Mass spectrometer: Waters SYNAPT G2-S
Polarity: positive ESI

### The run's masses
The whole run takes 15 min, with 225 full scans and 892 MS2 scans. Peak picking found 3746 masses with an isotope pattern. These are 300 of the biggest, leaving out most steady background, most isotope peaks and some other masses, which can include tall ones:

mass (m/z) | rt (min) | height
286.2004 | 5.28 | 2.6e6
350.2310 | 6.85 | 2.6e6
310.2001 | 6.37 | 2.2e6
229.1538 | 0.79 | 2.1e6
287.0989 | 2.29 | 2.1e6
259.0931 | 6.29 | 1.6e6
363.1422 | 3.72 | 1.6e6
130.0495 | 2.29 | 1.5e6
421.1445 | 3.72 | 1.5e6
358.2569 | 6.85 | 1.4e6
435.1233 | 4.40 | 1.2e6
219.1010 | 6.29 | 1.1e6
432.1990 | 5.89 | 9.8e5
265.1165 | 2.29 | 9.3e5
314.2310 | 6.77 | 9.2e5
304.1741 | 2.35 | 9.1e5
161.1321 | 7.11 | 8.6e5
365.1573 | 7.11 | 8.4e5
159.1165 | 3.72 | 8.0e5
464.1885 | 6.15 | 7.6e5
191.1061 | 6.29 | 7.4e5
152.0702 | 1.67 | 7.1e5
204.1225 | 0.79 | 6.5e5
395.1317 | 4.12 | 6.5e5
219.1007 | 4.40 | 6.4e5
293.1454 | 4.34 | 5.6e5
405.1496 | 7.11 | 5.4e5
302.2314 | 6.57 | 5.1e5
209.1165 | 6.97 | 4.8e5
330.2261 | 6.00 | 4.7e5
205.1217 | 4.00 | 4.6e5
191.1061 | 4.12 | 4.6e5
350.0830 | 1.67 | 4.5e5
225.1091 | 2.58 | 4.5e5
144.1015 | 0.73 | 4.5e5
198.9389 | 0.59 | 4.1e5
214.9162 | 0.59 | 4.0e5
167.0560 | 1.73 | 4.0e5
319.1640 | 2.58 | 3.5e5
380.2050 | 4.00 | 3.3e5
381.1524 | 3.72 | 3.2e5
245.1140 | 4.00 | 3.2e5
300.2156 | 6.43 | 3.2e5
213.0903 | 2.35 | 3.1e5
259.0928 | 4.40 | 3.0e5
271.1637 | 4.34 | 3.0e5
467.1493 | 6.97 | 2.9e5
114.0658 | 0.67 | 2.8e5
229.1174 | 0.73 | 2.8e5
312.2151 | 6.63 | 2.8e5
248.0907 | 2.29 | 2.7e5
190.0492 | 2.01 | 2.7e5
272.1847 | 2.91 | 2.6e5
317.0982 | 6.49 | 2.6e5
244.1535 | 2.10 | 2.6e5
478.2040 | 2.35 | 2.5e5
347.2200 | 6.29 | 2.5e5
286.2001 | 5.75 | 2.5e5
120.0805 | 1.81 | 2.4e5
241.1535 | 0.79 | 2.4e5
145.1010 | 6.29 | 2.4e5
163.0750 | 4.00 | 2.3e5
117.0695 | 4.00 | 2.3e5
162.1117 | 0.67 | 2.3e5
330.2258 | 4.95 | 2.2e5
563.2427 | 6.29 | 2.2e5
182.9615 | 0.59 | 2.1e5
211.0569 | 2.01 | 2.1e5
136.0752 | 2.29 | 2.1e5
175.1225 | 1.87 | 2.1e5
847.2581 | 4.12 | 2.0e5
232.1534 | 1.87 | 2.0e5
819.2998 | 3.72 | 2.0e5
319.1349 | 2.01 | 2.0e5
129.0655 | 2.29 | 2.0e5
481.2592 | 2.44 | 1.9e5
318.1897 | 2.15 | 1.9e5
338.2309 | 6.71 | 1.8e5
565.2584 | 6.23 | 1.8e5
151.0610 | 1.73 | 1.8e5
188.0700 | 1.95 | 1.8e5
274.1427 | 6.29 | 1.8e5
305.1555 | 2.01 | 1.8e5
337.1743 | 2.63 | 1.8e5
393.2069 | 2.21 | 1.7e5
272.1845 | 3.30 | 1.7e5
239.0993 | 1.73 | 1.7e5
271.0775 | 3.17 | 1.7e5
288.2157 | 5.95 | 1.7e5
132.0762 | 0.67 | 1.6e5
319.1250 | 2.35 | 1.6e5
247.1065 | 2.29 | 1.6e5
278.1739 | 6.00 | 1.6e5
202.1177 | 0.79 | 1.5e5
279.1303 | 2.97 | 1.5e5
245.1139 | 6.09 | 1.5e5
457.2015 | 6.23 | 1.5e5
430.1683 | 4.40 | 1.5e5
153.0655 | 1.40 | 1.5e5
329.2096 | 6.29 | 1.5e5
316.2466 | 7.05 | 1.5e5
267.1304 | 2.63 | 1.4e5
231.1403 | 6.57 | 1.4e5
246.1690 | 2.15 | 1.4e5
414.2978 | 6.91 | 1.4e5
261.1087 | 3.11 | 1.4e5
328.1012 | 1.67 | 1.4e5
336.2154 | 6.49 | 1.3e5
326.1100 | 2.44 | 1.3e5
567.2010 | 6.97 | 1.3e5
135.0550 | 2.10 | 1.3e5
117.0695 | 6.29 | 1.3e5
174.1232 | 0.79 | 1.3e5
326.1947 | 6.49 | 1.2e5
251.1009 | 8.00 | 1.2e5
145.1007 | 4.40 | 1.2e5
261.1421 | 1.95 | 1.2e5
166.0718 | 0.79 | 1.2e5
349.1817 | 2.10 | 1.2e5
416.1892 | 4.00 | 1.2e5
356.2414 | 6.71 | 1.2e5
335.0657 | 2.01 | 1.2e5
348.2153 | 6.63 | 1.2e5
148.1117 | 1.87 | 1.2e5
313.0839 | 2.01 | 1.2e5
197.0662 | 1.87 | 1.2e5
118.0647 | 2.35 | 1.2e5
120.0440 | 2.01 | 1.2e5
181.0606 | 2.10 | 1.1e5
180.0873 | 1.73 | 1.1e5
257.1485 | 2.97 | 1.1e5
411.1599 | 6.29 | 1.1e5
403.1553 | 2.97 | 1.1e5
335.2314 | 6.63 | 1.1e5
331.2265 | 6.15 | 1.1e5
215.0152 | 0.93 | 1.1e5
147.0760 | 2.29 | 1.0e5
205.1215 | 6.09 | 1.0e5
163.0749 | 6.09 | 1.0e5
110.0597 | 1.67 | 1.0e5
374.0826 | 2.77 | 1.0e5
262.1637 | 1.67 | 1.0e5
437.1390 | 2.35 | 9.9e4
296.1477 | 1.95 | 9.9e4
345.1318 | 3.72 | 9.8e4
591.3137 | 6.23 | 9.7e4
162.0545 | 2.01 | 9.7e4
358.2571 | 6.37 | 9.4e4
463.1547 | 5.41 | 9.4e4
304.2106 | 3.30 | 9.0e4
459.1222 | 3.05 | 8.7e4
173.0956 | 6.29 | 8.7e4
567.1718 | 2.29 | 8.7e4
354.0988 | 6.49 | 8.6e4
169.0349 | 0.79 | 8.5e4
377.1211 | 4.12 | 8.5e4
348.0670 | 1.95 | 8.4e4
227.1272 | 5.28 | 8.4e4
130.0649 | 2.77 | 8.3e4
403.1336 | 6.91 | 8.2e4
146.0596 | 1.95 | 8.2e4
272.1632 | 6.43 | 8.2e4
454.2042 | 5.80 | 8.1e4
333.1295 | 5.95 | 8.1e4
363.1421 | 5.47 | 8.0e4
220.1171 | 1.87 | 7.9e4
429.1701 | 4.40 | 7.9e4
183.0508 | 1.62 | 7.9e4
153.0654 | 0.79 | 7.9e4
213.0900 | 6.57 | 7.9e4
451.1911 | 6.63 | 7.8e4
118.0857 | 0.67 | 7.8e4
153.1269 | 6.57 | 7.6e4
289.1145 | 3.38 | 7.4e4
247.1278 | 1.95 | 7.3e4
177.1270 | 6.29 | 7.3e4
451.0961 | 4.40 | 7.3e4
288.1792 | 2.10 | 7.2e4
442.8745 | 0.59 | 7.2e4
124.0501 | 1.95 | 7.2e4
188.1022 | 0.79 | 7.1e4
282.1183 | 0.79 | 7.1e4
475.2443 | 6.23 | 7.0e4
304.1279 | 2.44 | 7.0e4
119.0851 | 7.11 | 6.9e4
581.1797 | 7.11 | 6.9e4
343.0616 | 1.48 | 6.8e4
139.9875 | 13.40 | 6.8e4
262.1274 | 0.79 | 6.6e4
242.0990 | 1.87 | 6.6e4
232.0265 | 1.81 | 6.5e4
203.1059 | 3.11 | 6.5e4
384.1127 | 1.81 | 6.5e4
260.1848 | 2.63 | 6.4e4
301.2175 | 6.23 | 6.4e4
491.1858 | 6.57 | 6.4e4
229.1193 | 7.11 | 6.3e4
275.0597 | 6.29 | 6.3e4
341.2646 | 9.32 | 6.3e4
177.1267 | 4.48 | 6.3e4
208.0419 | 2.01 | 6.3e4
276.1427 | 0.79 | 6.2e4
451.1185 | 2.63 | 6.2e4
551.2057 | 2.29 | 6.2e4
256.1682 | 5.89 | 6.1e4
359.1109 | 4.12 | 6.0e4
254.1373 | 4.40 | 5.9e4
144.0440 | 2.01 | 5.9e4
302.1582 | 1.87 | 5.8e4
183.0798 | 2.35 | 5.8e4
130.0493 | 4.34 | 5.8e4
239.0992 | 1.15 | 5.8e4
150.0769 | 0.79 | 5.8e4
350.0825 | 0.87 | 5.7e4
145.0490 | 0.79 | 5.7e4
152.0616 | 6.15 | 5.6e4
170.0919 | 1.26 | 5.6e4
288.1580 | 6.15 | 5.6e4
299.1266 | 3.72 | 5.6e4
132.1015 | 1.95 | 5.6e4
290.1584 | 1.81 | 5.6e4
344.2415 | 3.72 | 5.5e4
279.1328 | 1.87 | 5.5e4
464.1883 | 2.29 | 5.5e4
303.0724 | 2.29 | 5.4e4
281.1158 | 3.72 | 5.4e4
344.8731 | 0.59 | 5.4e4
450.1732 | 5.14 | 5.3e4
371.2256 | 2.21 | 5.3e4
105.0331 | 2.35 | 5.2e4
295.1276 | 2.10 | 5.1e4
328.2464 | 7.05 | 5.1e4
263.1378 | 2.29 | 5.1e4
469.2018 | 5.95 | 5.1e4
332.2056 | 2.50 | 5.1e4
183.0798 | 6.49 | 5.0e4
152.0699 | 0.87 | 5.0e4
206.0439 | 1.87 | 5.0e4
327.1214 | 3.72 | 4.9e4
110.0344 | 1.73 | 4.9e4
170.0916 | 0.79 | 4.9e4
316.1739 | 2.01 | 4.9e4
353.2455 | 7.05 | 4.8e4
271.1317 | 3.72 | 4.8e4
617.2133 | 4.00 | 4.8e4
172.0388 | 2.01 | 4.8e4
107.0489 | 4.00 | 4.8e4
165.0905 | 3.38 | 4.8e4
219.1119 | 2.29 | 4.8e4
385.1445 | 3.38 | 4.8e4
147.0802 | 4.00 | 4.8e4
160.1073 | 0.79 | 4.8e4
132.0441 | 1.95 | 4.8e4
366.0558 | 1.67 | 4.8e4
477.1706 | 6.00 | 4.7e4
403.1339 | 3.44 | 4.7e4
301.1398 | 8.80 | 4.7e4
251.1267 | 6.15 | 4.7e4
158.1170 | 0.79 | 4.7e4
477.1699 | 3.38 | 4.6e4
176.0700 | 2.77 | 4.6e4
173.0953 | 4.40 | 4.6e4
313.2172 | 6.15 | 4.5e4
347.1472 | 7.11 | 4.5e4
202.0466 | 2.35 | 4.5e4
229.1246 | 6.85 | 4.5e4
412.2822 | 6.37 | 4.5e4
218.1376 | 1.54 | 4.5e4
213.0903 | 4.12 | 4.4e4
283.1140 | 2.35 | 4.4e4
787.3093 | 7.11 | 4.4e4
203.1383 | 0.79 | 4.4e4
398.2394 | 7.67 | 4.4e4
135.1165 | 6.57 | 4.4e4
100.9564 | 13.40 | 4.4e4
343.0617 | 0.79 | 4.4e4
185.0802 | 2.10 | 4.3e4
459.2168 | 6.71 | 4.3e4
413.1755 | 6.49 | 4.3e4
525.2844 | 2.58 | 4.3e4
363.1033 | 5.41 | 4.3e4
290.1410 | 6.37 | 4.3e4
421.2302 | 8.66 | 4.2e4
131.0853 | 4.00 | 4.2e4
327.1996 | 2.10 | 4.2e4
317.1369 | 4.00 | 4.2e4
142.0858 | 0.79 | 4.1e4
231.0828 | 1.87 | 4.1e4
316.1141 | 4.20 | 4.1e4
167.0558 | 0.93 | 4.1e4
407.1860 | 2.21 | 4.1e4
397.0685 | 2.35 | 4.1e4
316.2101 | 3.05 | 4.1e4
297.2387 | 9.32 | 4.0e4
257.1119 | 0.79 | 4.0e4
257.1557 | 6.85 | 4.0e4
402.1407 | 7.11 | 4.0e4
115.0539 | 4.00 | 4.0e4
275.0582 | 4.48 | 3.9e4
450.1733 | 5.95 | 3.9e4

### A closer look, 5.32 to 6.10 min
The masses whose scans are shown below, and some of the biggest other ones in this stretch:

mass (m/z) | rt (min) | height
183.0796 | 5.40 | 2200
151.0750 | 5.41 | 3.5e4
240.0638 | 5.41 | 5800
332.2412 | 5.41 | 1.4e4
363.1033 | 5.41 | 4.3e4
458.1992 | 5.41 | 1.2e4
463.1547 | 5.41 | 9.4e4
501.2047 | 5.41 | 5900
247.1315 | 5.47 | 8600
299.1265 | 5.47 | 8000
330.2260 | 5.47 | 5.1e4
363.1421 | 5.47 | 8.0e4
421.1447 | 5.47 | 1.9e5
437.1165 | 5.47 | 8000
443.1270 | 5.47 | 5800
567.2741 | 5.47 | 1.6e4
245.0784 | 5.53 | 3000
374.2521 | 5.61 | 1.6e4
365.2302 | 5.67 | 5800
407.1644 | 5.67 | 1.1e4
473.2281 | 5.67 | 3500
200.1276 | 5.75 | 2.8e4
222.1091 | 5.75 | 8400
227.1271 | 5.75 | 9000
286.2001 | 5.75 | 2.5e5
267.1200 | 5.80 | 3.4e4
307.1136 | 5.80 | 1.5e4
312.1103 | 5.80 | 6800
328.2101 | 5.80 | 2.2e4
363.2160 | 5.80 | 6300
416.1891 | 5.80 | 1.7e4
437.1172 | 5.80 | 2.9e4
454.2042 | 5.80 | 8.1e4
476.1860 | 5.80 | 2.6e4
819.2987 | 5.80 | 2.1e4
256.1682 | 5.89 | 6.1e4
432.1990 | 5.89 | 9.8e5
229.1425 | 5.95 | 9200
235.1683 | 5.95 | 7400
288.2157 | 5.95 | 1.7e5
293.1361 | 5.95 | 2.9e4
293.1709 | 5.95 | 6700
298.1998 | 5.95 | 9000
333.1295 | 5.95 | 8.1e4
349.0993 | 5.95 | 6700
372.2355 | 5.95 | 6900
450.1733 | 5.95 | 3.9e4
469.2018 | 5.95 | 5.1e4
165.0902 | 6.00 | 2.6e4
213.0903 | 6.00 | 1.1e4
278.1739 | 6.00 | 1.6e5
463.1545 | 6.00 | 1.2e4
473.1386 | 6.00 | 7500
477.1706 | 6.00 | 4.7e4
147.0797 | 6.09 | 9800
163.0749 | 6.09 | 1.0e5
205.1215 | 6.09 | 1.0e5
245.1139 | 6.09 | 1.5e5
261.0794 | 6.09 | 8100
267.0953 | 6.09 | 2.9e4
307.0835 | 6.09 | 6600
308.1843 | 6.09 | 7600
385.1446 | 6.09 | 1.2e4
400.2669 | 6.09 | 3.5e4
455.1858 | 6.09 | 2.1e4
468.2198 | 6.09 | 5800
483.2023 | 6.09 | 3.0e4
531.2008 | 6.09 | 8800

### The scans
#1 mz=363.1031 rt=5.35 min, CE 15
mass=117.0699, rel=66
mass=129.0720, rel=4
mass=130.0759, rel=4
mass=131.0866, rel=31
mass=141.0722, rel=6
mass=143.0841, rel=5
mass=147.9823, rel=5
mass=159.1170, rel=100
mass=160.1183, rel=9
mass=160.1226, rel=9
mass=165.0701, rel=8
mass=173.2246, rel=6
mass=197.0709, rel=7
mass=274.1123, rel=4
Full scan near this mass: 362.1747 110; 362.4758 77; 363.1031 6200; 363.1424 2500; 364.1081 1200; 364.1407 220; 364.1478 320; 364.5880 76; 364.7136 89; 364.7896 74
By mass alone: 159.1170 C12H15+, 131.0866 C10H11+, 117.0699 C9H9+.

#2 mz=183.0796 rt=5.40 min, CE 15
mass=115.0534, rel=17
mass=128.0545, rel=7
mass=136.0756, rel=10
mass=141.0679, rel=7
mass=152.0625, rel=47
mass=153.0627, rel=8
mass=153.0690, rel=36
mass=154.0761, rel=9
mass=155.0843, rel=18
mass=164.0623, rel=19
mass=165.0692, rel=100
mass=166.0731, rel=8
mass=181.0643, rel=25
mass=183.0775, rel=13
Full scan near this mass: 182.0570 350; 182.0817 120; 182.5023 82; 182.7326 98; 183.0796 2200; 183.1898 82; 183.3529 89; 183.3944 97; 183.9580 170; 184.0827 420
The ion is C13H11O+. Estimated probability 0.99.
Assigned peaks: m/z 115.0534 C9H7+ (loss of C4H4O); m/z 153.0690 C12H9+ (loss of CH2O); m/z 155.0843 C12H11+ (loss of CO); m/z 165.0692 C13H9+ (loss of H2O)

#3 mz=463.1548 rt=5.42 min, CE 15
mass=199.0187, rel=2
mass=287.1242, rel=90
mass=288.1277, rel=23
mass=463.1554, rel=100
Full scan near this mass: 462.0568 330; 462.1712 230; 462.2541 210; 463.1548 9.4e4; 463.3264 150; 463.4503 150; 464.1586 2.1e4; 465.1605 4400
Ion C21H28NaO10+, likely [M+Na]+ of C21H28O10; structure open. Estimated probability 0.97.
Possible structures for C21H28O10 [M+Na]+ (probability): gamma-CEHC glucuronide, Cc1c(OC2OC(C(=O)O)C(O)C(O)C2O)cc2c(c1C)OC(C)(CCC(=O)O)CC2: 0.44; none of these: 0.56
Assigned peaks: m/z 287.1242 C15H20NaO4+; m/z 463.1554 C21H28NaO10+ (precursor)

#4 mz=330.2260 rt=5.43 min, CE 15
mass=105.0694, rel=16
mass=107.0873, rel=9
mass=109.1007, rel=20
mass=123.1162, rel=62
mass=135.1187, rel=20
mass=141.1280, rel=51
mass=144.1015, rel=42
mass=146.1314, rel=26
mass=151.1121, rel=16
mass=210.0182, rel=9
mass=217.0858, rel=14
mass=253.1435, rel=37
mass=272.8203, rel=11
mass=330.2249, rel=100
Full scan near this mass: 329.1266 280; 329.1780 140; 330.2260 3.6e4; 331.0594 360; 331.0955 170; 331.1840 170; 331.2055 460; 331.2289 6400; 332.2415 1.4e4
Tentative composition C17H32NO5+. Estimated probability 0.60.
Assigned peaks: m/z 105.0694 C8H9+; m/z 109.1007 C8H13+; m/z 123.1162 C9H15+; m/z 141.1280 C9H17O+; m/z 144.1015 C7H14NO2+; m/z 151.1121 C10H15O+; m/z 253.1435 C14H21O4+; m/z 330.2249 C17H32NO5+ (precursor)

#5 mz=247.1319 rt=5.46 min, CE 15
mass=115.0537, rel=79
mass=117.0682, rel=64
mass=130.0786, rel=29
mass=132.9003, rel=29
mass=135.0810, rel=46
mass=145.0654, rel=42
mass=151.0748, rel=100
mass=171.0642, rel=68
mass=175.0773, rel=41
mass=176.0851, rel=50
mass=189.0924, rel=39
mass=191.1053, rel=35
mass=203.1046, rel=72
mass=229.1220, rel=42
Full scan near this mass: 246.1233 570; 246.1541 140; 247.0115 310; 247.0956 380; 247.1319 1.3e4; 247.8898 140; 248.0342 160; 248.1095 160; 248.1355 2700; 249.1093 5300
Tentative composition C15H19O3+. Estimated probability 0.83.
Assigned peaks: m/z 115.0537 C9H7+; m/z 135.0810 C9H11O+; m/z 145.0654 C10H9O+; m/z 151.0748 C9H11O2+ (loss of C6H8O); m/z 189.0924 C12H13O2+ (loss of C3H6O); m/z 191.1053 C12H15O2+ (loss of C3H4O); m/z 229.1220 C15H17O2+ (loss of H2O)

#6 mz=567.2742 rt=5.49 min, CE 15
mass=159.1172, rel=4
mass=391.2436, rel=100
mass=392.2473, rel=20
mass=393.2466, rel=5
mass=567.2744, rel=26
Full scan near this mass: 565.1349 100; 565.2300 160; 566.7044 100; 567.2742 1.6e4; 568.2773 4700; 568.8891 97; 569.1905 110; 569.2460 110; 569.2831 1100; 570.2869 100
Ion C27H44NaO11+, likely [M+Na]+ of C27H44O11; structure open. Estimated probability 0.88.
Assigned peaks: m/z 391.2436 C21H36NaO5+; m/z 393.2466 C19H37O8+; m/z 567.2744 C27H44NaO11+ (precursor)

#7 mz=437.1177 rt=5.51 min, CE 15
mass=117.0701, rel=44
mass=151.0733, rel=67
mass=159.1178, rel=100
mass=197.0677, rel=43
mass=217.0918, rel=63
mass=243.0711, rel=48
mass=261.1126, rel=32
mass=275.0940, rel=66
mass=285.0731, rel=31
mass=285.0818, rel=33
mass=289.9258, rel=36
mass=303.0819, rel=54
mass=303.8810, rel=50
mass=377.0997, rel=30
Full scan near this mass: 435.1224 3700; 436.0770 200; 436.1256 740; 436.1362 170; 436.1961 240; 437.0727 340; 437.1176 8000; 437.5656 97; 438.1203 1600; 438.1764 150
Mass differences fit C2H4O2 to 377.0997. By mass alone: 159.1178 C12H15+, 117.0701 C9H9+.

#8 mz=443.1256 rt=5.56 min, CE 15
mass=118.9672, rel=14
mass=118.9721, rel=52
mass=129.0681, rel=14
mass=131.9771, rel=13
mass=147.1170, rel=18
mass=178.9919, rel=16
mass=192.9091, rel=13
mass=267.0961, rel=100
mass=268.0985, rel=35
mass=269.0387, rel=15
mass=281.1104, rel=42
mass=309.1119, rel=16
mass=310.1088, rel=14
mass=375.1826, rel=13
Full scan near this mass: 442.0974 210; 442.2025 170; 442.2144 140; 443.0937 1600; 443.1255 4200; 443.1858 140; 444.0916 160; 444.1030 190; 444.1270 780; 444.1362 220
Mass differences fit C6H8O6 to 267.0961. By mass alone: 147.1170 C11H15+.

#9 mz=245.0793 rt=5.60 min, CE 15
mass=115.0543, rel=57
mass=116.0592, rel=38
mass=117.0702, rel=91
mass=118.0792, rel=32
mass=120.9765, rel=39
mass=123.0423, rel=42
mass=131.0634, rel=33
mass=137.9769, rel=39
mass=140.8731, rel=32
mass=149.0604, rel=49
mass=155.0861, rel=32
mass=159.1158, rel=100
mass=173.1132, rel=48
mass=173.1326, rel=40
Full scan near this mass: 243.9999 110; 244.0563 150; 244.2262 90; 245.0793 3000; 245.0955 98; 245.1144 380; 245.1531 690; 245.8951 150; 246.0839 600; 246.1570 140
Tentative composition C14H13O4+. This scan alone may not settle the call. Much of the strong signal is not assigned to this ion.

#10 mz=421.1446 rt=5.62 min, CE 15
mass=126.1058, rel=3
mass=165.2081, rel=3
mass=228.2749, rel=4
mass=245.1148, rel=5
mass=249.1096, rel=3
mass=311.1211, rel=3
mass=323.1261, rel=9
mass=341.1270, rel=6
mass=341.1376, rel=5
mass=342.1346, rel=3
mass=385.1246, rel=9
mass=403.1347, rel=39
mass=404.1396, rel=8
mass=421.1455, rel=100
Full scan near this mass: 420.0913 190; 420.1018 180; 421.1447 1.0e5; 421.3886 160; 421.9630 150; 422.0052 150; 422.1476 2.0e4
Ion C19H26NaO9+, likely [M+Na]+ of C19H26O9; structure open. This scan alone may not settle the call. Estimated probability 0.88.
Assigned peaks: m/z 245.1148 C13H18NaO3+; m/z 249.1096 C12H18NaO4+; m/z 341.1376 C18H22NaO5+ (loss of CH4O4); m/z 403.1347 C19H24NaO8+ (loss of H2O); m/z 421.1455 C19H26NaO9+ (precursor)

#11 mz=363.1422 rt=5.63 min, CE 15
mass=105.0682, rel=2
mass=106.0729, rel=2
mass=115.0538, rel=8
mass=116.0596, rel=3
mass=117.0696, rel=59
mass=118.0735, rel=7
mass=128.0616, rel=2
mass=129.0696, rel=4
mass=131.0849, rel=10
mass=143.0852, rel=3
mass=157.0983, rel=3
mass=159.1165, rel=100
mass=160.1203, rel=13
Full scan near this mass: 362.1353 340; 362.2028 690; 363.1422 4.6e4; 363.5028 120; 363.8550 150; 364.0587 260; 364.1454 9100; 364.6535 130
The ion is C19H23O7+. This scan alone may not settle the call. Estimated probability 0.96.
Assigned peaks: m/z 115.0538 C9H7+; m/z 117.0696 C9H9+; m/z 129.0696 C10H9+; m/z 131.0849 C10H11+; m/z 159.1165 C12H15+

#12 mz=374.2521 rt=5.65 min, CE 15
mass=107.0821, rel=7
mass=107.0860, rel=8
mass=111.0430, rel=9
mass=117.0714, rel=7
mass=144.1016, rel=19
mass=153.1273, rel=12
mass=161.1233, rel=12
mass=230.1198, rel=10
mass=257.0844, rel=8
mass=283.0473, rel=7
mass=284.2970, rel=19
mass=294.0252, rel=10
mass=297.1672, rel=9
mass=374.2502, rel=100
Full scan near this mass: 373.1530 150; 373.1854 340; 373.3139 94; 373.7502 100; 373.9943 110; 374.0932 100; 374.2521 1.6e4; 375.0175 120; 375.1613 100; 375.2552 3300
By mass alone: 107.0860 C8H11+.

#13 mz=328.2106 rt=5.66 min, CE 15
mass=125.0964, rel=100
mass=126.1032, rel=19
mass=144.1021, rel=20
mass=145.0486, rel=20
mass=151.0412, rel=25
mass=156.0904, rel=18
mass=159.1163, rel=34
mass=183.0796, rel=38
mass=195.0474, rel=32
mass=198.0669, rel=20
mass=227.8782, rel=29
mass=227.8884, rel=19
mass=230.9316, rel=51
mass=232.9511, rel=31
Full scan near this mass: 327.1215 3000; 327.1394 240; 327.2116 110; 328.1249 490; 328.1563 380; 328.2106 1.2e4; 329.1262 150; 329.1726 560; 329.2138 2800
Tentative composition C17H30NO5+. This ion alone may not settle the call. Much of the strong signal is not assigned to this ion.

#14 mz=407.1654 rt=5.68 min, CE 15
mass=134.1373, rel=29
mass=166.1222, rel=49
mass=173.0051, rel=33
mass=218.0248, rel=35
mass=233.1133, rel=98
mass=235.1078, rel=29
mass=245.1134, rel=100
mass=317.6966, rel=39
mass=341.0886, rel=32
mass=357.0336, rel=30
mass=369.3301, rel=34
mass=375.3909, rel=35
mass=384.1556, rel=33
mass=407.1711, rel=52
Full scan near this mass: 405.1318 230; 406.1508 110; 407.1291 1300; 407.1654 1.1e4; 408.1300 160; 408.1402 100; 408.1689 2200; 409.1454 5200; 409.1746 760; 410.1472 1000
Mass differences fit C6H10O5 to 245.1134.

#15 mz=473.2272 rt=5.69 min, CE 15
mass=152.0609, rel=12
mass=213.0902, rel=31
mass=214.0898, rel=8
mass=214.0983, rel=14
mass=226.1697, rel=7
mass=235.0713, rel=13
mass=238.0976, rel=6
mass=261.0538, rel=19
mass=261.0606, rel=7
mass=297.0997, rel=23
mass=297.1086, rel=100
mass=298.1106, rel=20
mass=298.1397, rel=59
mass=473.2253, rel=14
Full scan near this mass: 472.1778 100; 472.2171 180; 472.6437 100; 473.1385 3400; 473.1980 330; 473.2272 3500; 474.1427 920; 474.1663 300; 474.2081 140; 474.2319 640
Tentative composition C25H33N2O7+. This ion alone may not settle the call. Estimated probability 0.58. The spectrum may be mixed.
Assigned peaks: m/z 213.0902 C14H13O2+; m/z 235.0713 C11H11N2O4+; m/z 297.1086 C13H17N2O6+; m/z 473.2253 C25H33N2O7+ (precursor)

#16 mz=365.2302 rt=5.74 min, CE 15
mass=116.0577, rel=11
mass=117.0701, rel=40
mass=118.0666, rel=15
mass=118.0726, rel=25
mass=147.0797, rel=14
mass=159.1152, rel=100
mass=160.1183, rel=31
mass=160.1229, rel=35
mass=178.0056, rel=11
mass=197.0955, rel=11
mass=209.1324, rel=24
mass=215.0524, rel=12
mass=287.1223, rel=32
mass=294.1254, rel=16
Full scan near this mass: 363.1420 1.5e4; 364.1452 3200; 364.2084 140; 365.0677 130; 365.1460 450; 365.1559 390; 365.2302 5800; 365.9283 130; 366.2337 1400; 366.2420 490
Tentative composition C21H33O5+. This scan alone may not settle the call. Much of the strong signal is not assigned to this ion.

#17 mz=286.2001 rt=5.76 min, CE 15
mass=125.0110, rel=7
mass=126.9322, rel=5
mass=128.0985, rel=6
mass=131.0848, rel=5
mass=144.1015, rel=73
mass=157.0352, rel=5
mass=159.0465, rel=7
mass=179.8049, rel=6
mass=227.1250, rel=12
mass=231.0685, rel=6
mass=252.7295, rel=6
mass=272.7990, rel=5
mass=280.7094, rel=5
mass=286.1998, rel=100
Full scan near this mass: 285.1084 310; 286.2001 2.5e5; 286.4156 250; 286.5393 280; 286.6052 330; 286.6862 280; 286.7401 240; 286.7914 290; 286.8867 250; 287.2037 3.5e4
Tentative composition C15H28NO4+. This scan alone may not settle the call. Estimated probability 0.80.
Assigned peaks: m/z 131.0848 C10H11+; m/z 144.1015 C7H14NO2+; m/z 286.1998 C15H28NO4+ (precursor)

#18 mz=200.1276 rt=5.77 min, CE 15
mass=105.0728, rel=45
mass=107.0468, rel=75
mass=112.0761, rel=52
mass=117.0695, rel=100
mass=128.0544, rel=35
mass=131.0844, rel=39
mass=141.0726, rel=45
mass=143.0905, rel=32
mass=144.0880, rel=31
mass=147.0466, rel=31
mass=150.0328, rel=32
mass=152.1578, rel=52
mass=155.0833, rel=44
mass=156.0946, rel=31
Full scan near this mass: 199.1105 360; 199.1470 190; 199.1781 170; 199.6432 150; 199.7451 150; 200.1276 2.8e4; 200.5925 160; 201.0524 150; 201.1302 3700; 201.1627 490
Tentative composition C10H18NO3+. Much of the strong signal is not assigned to this ion.

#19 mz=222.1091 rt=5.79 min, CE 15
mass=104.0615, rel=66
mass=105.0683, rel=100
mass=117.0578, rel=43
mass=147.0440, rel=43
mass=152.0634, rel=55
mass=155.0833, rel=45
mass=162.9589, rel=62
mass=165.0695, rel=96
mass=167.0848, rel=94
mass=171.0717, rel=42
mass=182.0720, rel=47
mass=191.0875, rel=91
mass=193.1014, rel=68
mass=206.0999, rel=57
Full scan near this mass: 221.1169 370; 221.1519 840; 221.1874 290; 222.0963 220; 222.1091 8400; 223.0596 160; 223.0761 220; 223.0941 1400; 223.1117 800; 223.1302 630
Tentative composition C10H17NNaO3+. This ion alone may not settle the call. Much of the strong signal is not assigned to this ion.

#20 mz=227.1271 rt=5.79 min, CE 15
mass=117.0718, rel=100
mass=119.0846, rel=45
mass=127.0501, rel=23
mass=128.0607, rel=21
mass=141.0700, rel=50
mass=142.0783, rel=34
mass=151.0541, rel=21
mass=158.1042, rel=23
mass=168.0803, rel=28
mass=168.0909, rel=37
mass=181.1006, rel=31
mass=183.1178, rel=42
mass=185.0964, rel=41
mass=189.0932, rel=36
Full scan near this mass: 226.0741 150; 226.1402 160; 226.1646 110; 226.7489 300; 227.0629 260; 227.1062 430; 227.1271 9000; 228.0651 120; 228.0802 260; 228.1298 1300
Tentative composition C12H19O4+. May be an in-source fragment. Much of the strong signal is not assigned to this ion.

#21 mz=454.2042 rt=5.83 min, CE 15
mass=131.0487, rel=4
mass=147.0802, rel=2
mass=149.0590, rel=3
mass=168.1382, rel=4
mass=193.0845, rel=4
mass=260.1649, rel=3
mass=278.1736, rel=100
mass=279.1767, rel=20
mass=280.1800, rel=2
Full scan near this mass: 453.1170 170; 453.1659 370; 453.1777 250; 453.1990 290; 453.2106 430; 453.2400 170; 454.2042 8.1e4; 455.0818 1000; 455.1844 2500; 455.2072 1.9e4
Ion C22H32NO9+, likely [M+H]+ of C22H31NO9; structure open. This scan alone may not settle the call. Estimated probability 0.91.
Possible structures for C22H31NO9 [M+H]+ (probability): O=C(O)C1OC(Oc2cc(CCCCC(=O)N3CCCCC3)ccc2O)C(O)C(O)C1O (in silico): 0.09; O=C(O)C1OC(Oc2ccc(CCCCC(=O)N3CCCCC3)cc2O)C(O)C(O)C1O (in silico): 0.07; none of these: 0.84
Assigned peaks: m/z 168.1382 C10H18NO+; m/z 193.0845 C11H13O3+; m/z 278.1736 C16H24NO3+

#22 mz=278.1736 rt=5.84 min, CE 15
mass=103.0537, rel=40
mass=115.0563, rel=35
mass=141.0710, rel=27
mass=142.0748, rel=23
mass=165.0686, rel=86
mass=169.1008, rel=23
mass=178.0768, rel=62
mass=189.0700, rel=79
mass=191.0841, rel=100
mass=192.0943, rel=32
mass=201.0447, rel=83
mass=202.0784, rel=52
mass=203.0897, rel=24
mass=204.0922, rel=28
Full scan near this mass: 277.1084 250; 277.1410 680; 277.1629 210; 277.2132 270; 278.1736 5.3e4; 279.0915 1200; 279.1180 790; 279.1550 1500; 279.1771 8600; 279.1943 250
Tentative composition C16H24NO3+. This scan alone may not settle the call. Much of the strong signal is not assigned to this ion.

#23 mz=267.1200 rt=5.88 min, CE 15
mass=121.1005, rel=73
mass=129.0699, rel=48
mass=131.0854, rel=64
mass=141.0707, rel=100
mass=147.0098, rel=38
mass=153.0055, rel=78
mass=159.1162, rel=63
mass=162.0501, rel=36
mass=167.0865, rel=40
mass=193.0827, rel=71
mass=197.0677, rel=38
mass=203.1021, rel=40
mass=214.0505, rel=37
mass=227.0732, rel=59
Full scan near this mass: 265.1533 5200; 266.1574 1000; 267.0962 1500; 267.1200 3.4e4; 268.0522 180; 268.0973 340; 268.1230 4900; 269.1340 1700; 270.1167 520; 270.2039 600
Tentative composition C14H19O5+. This scan alone may not settle the call. Much of the strong signal is not assigned to this ion.

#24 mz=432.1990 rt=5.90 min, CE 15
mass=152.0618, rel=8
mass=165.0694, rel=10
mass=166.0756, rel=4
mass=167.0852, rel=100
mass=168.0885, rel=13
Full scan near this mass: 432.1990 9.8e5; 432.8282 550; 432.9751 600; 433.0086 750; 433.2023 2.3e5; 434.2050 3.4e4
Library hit: Diphenhydramine N-glucuronide; C23H30NO7; [M]+; C[N+](C)(CCOC(c1ccccc1)c1ccccc1)C1OC(C(=O)O)C(O)C(O)C1O. Belongs to Organic oxygen compounds / Organooxygen compounds.
Assigned peaks: m/z 165.0694 C13H9+; m/z 167.0852 C13H11+ from *C(c1ccccc1)c1ccccc1

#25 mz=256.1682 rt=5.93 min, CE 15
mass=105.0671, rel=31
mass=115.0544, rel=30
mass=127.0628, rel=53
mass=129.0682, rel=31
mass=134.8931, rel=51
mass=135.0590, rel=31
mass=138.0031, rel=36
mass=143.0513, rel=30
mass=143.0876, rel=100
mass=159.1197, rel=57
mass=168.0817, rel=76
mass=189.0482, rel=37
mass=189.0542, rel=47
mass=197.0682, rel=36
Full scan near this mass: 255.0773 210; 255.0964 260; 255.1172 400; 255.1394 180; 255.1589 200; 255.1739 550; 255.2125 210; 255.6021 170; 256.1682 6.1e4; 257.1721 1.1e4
Tentative composition C17H22NO+. This scan alone may not settle the call. Much of the strong signal is not assigned to this ion.

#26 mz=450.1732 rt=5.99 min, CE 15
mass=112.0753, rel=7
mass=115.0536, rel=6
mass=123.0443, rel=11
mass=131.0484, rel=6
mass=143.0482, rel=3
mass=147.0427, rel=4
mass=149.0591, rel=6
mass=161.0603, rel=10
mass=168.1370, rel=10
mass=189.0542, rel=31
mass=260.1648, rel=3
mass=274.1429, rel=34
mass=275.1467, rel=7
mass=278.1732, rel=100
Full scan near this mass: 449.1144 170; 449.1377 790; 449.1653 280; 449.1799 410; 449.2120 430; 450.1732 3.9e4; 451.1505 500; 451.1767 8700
The ion is C22H28NO9+. This scan alone may not settle the call.

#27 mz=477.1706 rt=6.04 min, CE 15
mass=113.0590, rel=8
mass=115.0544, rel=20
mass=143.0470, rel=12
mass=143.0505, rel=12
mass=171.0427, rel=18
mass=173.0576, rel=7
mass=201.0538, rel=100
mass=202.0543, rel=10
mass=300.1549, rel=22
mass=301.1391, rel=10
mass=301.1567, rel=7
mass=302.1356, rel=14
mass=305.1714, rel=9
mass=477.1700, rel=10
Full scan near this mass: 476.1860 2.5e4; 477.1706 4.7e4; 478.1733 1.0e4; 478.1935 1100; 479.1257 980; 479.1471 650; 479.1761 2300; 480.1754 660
Tentatively alpha-CEHC glucuronide, Cc1c(C)c2c(c(C)c1OC1OC(C(=O)O)C(O)C(O)C1O)CCC(C)(CCC(=O)O)O2 or a related isomer (C22H30O10, [M+Na]+). This scan alone may not settle the call. Estimated probability 0.53.
Possible structures for C22H30O10 [M+Na]+ (probability): alpha-CEHC glucuronide, Cc1c(C)c2c(c(C)c1OC1OC(C(=O)O)C(O)C(O)C1O)CCC(C)(CCC(=O)O)O2: 0.24; none of these: 0.76
Assigned peaks: m/z 113.0590 C6H9O2+; m/z 115.0544 C9H7+; m/z 143.0470 C8H8NaO+; m/z 143.0505 C10H7O+; m/z 173.0576 C9H10NaO2+; m/z 301.1391 C16H22NaO4+; m/z 305.1714 C16H26NaO4+; m/z 477.1700 C22H30NaO10+ (precursor)

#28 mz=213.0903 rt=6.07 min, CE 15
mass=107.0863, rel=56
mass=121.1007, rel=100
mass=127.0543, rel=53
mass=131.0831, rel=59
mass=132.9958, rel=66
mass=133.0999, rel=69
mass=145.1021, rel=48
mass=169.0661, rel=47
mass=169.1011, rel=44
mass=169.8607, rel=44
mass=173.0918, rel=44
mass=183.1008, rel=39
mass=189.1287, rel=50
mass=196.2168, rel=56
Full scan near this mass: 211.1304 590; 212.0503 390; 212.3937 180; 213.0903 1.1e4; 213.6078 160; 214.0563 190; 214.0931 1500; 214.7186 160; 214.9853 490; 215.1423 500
Tentative composition C14H13O2+. Much of the strong signal is not assigned to this ion.

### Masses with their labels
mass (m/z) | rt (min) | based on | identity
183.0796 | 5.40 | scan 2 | C13H11O+
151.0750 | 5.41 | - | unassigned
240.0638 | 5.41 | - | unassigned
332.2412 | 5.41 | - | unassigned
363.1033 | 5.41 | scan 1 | unassigned
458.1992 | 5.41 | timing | probably [M+NH4]+ of the molecule that gives 463.1547 (C21H28O10)
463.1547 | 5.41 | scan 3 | probably C21H28O10 [M+Na]+
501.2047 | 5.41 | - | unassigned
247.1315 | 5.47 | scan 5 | tentatively C15H19O3+
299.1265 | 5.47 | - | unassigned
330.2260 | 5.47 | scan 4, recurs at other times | tentatively C17H32NO5+ (perhaps background, or a peak's tail)
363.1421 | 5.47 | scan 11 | probably C19H23O7+
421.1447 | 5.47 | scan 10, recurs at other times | probably C19H26O9 [M+Na]+ (perhaps background, or a peak's tail)
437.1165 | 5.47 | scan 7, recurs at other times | unassigned (perhaps background, or a peak's tail)
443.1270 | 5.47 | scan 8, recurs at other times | unassigned (perhaps background, or a peak's tail)
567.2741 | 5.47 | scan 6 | probably C27H44O11 [M+Na]+
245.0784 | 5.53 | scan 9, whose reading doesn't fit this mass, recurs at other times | unassigned (perhaps background, or a peak's tail)
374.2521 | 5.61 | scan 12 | unassigned
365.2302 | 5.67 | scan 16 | tentatively C21H33O5+ (the spectrum may be mixed)
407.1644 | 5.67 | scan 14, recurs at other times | unassigned (perhaps background, or a peak's tail)
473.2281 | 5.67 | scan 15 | tentatively C25H33N2O7+ (the spectrum may be mixed)
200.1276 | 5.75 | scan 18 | tentatively C10H18NO3+ (the spectrum may be mixed)
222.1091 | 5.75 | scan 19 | tentatively C10H17NNaO3+ (the spectrum may be mixed)
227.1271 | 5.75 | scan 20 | tentatively C12H19O4+ (the spectrum may be mixed)
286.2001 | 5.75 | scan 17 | tentatively C15H28NO4+
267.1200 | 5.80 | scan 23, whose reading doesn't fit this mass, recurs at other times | unassigned (perhaps background, or a peak's tail)
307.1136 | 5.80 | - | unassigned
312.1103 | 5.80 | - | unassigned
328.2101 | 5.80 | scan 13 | tentatively C17H30NO5+ (the spectrum may be mixed)
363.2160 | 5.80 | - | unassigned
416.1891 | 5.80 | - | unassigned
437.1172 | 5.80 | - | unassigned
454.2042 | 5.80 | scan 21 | probably C22H31NO9 [M+H]+
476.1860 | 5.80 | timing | probably [M+Na]+ of the molecule that gives 454.2042 (C22H31NO9)
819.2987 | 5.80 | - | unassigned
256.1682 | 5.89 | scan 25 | tentatively C17H22NO+ (the spectrum may be mixed)
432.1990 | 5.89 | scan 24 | putatively Diphenhydramine N-glucuronide, C23H30NO7 [M]+
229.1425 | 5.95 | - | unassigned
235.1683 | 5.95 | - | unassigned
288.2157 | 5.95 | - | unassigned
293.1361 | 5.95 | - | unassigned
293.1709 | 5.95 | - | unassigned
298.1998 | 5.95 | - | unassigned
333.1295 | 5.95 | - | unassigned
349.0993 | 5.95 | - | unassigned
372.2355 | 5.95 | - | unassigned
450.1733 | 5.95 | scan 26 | probably C22H28NO9+
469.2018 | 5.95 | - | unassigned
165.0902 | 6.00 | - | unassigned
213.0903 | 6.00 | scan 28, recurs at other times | tentatively C14H13O2+ (the spectrum may be mixed) (perhaps background, or a peak's tail)
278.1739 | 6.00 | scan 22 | tentatively C16H24NO3+ (the spectrum may be mixed)
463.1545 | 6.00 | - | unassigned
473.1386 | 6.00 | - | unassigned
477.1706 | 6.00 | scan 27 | tentatively alpha-CEHC glucuronide or an isomer, C22H30O10 [M+Na]+
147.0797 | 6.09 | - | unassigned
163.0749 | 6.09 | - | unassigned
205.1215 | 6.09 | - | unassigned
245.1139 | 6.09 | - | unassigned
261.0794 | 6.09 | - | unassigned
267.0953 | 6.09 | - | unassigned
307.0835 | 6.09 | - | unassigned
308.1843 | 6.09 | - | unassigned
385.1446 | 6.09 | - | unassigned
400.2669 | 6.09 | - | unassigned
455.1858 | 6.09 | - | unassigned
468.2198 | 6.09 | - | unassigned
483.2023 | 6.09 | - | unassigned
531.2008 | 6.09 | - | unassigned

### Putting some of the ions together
- At 5.41 min, 2 masses probably come from one molecule, C21H28O10: 463.1547 [M+Na]+ and 458.1992 [M+NH4]+.
- At 5.80 min, 2 masses probably come from one molecule, C22H31NO9: 454.2042 [M+H]+ and 476.1860 [M+Na]+.